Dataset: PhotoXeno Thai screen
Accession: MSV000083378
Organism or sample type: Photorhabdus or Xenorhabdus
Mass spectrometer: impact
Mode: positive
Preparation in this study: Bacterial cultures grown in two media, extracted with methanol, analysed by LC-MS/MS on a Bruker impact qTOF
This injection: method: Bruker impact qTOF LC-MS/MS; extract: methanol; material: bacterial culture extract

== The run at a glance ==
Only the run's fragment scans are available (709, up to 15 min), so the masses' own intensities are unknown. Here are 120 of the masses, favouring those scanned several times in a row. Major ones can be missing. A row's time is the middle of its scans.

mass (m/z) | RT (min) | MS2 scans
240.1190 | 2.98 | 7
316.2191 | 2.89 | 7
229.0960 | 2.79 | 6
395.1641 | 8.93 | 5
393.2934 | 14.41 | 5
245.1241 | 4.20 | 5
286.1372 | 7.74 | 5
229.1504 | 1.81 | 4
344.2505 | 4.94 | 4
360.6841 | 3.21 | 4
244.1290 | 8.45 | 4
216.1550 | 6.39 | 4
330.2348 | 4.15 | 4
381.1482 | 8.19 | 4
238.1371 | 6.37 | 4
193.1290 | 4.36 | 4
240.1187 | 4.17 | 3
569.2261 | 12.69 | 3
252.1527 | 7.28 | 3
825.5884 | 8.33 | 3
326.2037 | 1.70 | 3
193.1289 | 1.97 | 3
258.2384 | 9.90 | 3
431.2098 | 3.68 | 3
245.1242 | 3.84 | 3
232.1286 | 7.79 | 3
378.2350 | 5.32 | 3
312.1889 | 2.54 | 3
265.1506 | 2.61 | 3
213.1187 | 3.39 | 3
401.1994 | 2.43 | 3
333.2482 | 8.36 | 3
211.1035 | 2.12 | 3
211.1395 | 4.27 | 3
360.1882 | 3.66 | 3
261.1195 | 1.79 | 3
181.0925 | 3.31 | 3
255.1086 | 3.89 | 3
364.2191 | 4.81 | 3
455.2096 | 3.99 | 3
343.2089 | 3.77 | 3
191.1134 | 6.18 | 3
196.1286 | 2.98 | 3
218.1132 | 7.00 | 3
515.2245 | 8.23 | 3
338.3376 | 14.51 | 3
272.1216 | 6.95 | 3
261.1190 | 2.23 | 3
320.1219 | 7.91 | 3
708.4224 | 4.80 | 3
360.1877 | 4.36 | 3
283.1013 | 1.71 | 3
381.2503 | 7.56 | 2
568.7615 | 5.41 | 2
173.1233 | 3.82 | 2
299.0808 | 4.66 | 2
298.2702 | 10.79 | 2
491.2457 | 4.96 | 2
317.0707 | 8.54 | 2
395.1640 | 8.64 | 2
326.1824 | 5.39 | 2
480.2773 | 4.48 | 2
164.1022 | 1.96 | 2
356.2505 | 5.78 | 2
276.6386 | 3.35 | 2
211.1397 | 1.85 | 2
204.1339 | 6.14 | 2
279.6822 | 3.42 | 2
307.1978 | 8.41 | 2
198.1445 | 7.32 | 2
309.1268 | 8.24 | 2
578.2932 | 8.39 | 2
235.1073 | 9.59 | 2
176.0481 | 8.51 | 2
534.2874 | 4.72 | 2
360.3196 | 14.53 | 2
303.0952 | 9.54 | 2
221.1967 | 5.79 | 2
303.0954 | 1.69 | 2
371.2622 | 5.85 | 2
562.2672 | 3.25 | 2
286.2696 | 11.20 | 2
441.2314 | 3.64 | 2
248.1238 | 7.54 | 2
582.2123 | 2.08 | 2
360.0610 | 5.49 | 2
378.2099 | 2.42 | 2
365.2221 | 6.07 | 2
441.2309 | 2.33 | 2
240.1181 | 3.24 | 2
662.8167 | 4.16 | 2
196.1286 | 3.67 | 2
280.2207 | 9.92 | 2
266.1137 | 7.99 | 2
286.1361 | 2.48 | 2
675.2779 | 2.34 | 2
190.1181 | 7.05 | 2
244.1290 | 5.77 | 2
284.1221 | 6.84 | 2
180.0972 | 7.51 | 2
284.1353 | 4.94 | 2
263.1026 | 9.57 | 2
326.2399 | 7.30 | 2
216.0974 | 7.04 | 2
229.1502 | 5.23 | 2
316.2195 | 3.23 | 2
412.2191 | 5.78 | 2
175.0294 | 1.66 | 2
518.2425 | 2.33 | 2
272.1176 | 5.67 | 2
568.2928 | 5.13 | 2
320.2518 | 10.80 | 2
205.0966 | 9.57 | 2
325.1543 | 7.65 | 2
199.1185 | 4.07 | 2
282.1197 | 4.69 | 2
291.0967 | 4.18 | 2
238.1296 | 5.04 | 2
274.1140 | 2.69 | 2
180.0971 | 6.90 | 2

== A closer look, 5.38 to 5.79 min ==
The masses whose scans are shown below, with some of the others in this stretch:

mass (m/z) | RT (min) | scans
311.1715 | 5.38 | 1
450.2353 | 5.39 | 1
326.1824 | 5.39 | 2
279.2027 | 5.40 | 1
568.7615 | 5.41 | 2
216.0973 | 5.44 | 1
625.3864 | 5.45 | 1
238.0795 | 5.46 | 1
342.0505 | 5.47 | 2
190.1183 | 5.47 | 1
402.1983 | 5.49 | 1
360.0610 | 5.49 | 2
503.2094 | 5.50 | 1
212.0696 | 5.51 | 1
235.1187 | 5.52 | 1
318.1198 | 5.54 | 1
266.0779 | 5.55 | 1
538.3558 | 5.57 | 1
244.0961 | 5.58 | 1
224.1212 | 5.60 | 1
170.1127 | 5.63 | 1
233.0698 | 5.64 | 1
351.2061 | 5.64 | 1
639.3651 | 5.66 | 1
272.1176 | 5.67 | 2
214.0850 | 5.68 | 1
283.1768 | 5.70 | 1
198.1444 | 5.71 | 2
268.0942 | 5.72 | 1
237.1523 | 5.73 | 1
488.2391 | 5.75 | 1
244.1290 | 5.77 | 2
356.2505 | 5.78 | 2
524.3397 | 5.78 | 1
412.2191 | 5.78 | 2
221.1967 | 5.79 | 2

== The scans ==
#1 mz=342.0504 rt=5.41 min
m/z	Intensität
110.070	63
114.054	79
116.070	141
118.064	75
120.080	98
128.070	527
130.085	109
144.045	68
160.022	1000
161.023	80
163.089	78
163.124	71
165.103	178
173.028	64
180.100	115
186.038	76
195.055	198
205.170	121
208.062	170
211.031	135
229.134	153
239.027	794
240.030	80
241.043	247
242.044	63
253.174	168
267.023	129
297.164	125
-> Tentative composition C16H12N3O4S+.
Ranked candidates for C16H13N3O5S [M+H-H2O]+:
Indolokine A8, O=C(O)CNC(=O)C1=NC(C(=O)O)=C(c2c[nH]c3ccccc23)SC1 (0.26)
none of these (0.74)
Peak formulas, by exact mass:
241.043 = C13H9N2OS+
239.027 = C13H7N2OS+
211.031 = C12H7N2S+
195.055 = C12H7N2O+
186.038 = C11H8NS+
160.022 = C9H6NS+
144.045 = C9H6NO+
118.064 = C8H8N+

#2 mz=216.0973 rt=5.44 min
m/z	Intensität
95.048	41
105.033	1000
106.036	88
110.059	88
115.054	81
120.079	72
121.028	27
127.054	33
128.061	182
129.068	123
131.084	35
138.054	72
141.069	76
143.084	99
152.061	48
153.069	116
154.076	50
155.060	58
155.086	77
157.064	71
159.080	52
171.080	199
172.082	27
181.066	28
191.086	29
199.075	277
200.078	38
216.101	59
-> Composition C13H14NO2+; not identified further.
Peak formulas, by exact mass:
216.101 = C13H14NO2+ (precursor)
199.075 = C13H11O2+
171.080 = C12H11O+
159.080 = C11H11O+
157.064 = C11H9O+
155.086 = C12H11+
153.069 = C12H9+
143.084 = C11H11+
141.069 = C11H9+
138.054 = C7H8NO2+
129.068 = C10H9+
115.054 = C9H7+
110.059 = C6H8NO+
105.033 = C7H5O+
95.048 = C6H7O+

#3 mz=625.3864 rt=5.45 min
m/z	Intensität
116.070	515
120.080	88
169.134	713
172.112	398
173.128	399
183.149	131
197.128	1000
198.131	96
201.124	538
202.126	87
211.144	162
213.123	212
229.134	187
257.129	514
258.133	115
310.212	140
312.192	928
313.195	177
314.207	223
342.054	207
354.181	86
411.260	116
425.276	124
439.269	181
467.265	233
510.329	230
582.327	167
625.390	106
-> C30H53N6O8+; most likely C30H52N6O8 as [M+H]+. No structure assigned. Likely class: Polypeptides.
Peak formulas, by exact mass:
625.390 = C30H53N6O8+ (precursor)
510.329 = C25H44N5O6+
467.265 = C25H39O8+
425.276 = C21H37N4O5+
411.260 = C20H35N4O5+
354.181 = C13H28N3O8+
229.134 = C14H17N2O+
213.123 = C10H17N2O3+
211.144 = C11H19N2O2+
201.124 = C9H17N2O3+
197.128 = C10H17N2O2+
183.149 = C10H19N2O+
173.128 = C8H17N2O2+
172.112 = C12H14N+
169.134 = C9H17N2O+
116.070 = C5H10NO2+

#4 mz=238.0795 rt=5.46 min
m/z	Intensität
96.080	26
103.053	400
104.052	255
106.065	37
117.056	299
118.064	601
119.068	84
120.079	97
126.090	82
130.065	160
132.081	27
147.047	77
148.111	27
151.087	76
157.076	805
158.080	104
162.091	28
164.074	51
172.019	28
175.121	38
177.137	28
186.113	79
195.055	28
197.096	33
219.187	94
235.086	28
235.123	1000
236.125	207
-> Tentative composition C13H13NNaO2+. This ion alone may not settle the call. Much of the strong signal is not assigned to this ion.

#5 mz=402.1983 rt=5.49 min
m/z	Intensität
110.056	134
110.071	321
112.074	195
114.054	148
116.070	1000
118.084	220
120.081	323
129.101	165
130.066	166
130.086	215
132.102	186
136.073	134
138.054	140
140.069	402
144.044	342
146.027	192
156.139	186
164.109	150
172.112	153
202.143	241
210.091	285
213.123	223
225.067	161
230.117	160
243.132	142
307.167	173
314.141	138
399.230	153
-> Low-mass fragments fit 118.084 C5H12NO2+, 116.070 C5H10NO2+. Formula candidates: C21H28N3O5+, score 0.28.

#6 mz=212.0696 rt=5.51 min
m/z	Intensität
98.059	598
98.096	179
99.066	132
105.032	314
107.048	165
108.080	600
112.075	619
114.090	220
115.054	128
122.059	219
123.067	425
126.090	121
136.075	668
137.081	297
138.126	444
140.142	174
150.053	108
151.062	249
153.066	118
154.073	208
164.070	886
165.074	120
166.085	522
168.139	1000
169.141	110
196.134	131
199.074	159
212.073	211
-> Low-mass fragments fit 98.096 C6H12N+.

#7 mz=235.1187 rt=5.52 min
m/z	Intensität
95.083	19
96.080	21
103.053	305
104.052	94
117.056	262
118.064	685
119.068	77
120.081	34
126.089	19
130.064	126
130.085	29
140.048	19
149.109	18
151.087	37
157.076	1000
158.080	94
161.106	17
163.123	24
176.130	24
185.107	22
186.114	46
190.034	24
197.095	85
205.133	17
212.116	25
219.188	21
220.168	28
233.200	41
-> Tentative composition C16H15N2+.
Peak formulas, by exact mass:
157.076 = C10H9N2+
130.064 = C9H8N+
118.064 = C8H8N+
103.053 = C8H7+

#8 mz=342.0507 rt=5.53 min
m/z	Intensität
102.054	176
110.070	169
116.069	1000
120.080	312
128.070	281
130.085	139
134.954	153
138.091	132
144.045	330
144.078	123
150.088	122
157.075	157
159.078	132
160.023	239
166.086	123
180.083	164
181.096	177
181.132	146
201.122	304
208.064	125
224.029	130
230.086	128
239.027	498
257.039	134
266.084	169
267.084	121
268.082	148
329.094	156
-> Tentative composition C16H12N3O4S+. A better scan would help confirm this.

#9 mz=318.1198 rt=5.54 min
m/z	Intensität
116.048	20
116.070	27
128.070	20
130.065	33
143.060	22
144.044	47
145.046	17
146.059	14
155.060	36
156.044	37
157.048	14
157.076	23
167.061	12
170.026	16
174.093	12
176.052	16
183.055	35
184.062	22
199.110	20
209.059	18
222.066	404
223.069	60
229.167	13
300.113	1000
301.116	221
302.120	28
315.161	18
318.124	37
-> Tentative composition C19H16N3O2+.
Peak formulas, by exact mass:
318.124 = C19H16N3O2+ (precursor)
300.113 = C19H14N3O+
222.066 = C13H8N3O+
144.044 = C9H6NO+

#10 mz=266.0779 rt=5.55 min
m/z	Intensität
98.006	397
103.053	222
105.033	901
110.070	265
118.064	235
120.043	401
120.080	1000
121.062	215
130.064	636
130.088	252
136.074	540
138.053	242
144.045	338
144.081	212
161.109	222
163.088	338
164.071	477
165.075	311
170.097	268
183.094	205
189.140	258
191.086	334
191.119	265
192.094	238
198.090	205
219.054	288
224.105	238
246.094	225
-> Formula candidates: C16H12NO3+, score 0.41.

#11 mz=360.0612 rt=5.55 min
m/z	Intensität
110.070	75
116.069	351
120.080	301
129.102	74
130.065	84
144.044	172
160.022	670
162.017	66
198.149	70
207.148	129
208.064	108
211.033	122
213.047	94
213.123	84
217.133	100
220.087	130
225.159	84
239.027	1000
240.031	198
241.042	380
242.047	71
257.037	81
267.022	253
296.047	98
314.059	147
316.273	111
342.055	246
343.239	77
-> C16H14N3O5S+; most likely C16H13N3O5S as [M+H]+. No structure assigned. Likely class: Carboxylic acids and derivatives. A better scan would help confirm this.
Ranked candidates for C16H13N3O5S [M+H]+:
Indolokine A8, O=C(O)CNC(=O)C1=NC(C(=O)O)=C(c2c[nH]c3ccccc23)SC1 (0.39)
none of these (0.61)
Peak formulas, by exact mass:
342.055 = C16H12N3O4S+
314.059 = C15H12N3O3S+
296.047 = C15H10N3O2S+
257.037 = C13H9N2O2S+
241.042 = C13H9N2OS+
239.027 = C13H7N2OS+
213.047 = C12H9N2S+
144.044 = C9H6NO+
130.065 = C9H8N+
110.070 = C5H8N3+

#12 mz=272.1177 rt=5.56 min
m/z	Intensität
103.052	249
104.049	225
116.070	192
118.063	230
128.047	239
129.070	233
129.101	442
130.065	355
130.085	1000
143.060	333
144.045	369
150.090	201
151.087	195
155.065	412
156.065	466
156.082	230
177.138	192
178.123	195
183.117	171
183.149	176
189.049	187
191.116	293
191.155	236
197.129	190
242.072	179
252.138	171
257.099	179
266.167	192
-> Low-mass fragments fit 116.070 C5H10NO2+.

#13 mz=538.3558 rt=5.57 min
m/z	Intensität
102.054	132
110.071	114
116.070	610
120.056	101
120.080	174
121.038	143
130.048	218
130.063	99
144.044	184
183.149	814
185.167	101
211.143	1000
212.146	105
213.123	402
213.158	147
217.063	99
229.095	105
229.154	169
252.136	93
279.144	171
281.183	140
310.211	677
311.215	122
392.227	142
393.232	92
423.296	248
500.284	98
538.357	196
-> C27H48N5O6+; most likely C27H47N5O6 as [M+H]+. No structure assigned. A better scan would help confirm this.
Peak formulas, by exact mass:
538.357 = C27H48N5O6+ (precursor)
423.296 = C22H39N4O4+
393.232 = C21H33N2O5+
310.211 = C16H28N3O3+
279.144 = C13H19N4O3+
229.154 = C11H21N2O3+
217.063 = C16H9O+
213.158 = C11H21N2O2+
213.123 = C10H17N2O3+
211.143 = C11H19N2O2+
183.149 = C10H19N2O+
144.044 = C9H6NO+
130.063 = C9H8N+
121.038 = C6H5N2O+
116.070 = C5H10NO2+
110.071 = C5H8N3+
102.054 = C4H8NO2+

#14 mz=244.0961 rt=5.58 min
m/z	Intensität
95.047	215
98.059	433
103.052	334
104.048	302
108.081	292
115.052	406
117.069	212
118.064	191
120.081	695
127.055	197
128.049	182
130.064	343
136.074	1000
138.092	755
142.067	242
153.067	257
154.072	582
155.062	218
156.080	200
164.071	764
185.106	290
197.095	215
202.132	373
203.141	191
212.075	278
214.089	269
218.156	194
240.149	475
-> Low-mass fragments fit 108.081 C7H10N+.

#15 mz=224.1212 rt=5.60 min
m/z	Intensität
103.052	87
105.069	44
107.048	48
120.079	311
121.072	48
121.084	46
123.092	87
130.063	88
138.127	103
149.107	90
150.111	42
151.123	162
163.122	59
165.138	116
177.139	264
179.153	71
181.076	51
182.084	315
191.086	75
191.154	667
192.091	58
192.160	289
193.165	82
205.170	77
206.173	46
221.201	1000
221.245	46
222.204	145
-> Low-mass fragments fit 165.138 C10H17N2+, 151.123 C9H15N2+, 123.092 C7H11N2+.

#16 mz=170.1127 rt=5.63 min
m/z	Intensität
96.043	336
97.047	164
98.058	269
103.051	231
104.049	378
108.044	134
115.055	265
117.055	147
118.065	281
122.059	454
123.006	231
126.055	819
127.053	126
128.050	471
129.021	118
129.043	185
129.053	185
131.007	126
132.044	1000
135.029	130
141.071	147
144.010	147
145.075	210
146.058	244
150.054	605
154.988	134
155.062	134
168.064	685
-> No annotation.

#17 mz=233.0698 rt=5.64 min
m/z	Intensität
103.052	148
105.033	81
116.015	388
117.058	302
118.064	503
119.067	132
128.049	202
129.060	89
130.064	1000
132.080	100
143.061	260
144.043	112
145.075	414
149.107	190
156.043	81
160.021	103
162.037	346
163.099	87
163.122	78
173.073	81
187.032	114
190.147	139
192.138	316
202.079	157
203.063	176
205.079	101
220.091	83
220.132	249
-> Formula candidates: C15H9N2O+, score 0.42.

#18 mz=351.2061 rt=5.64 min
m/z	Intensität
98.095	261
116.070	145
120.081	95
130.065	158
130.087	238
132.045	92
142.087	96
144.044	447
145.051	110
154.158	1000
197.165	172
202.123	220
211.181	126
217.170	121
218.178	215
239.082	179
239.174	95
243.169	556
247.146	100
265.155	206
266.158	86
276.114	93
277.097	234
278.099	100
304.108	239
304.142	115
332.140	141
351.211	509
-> Low-mass fragments fit 154.158 C10H20N+, 142.087 C7H12NO2+, 116.070 C5H10NO2+, 98.095 C6H12N+.

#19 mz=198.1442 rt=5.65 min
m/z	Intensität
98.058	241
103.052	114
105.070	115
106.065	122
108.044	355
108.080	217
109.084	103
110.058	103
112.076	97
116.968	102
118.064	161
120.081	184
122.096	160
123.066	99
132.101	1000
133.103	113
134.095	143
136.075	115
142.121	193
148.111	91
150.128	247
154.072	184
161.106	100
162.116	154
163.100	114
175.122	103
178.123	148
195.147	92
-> No confident match or formula.

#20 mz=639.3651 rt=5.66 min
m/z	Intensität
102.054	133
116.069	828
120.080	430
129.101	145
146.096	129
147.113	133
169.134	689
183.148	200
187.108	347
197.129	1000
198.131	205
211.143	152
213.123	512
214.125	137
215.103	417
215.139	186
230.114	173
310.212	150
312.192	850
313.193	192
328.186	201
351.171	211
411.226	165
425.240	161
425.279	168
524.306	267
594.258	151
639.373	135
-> Low-mass fragments fit 116.069 C5H10NO2+, 102.054 C4H8NO2+.

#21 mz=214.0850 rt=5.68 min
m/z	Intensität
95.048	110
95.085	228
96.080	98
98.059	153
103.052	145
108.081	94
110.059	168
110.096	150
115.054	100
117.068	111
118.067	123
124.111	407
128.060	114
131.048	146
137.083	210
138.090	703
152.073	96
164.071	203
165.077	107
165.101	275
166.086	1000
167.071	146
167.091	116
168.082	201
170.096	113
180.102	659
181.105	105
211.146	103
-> Tentative composition C13H12NO2+. This spectrum alone may not be enough to confirm it.

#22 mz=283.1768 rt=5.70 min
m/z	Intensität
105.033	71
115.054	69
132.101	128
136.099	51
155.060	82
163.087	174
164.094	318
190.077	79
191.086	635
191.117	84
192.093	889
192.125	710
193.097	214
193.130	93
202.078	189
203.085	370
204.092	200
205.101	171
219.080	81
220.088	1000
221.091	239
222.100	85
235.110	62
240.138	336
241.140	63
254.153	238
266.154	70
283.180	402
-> Formula candidates: C18H23N2O+, score 0.69. If right, neutral C18H22N2O, [M+H]+. Under C18H23N2O+: assigned product ions: 266.154 C18H20NO+, 254.153 C17H20NO+, 240.138 C16H18NO+, 205.101 C16H13+, 191.117 C11H15N2O+, 191.086 C15H11+, 163.087 C9H11N2O+, 155.060 C10H7N2+, 115.054 C9H7+, 105.033 C7H5O+.

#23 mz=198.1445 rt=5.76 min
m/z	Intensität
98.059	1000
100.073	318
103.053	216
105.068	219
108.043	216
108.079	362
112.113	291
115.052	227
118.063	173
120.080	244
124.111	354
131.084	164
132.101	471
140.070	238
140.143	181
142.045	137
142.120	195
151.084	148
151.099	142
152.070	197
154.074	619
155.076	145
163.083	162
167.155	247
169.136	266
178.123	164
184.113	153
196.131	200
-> Unknown.

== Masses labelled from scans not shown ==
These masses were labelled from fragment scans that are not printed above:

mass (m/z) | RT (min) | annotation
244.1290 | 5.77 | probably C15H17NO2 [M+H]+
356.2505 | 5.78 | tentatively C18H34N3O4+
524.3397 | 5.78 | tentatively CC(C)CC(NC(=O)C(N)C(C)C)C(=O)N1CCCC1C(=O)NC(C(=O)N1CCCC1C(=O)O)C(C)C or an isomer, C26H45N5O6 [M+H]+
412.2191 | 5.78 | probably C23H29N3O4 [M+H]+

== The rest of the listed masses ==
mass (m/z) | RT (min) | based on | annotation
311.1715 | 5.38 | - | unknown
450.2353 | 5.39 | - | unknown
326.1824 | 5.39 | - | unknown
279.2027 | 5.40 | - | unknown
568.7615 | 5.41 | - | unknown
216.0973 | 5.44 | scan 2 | C13H14NO2+
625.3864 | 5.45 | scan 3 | probably C30H52N6O8 [M+H]+
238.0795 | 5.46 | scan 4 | tentatively C13H13NNaO2+ (the spectrum may be mixed)
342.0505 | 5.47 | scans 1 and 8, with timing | probably [M+H-H2O]+ of the molecule that gives 360.0610 (C16H13N3O5S)
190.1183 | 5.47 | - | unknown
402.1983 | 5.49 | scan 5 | unknown
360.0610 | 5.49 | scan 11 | probably C16H13N3O5S [M+H]+
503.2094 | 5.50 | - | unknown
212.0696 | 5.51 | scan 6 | unknown
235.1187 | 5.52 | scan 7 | tentatively C16H15N2+
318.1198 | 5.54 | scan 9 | tentatively C19H16N3O2+
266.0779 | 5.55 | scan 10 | unknown
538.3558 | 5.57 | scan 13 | probably C27H47N5O6 [M+H]+
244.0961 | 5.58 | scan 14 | unknown
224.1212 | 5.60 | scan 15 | unknown
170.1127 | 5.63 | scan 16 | unknown
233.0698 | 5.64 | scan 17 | unknown
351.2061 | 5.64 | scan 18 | unknown
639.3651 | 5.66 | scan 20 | unknown
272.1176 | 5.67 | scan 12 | unknown
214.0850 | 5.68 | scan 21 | tentatively C13H12NO2+
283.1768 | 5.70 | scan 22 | unknown
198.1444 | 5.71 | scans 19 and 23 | unknown
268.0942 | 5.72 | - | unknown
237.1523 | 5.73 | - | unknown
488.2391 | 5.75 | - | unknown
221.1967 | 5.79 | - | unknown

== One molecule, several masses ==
- At 5.49 min, 2 masses probably come from one molecule, C16H13N3O5S: 360.0610 [M+H]+ and 342.0505 [M+H-H2O]+.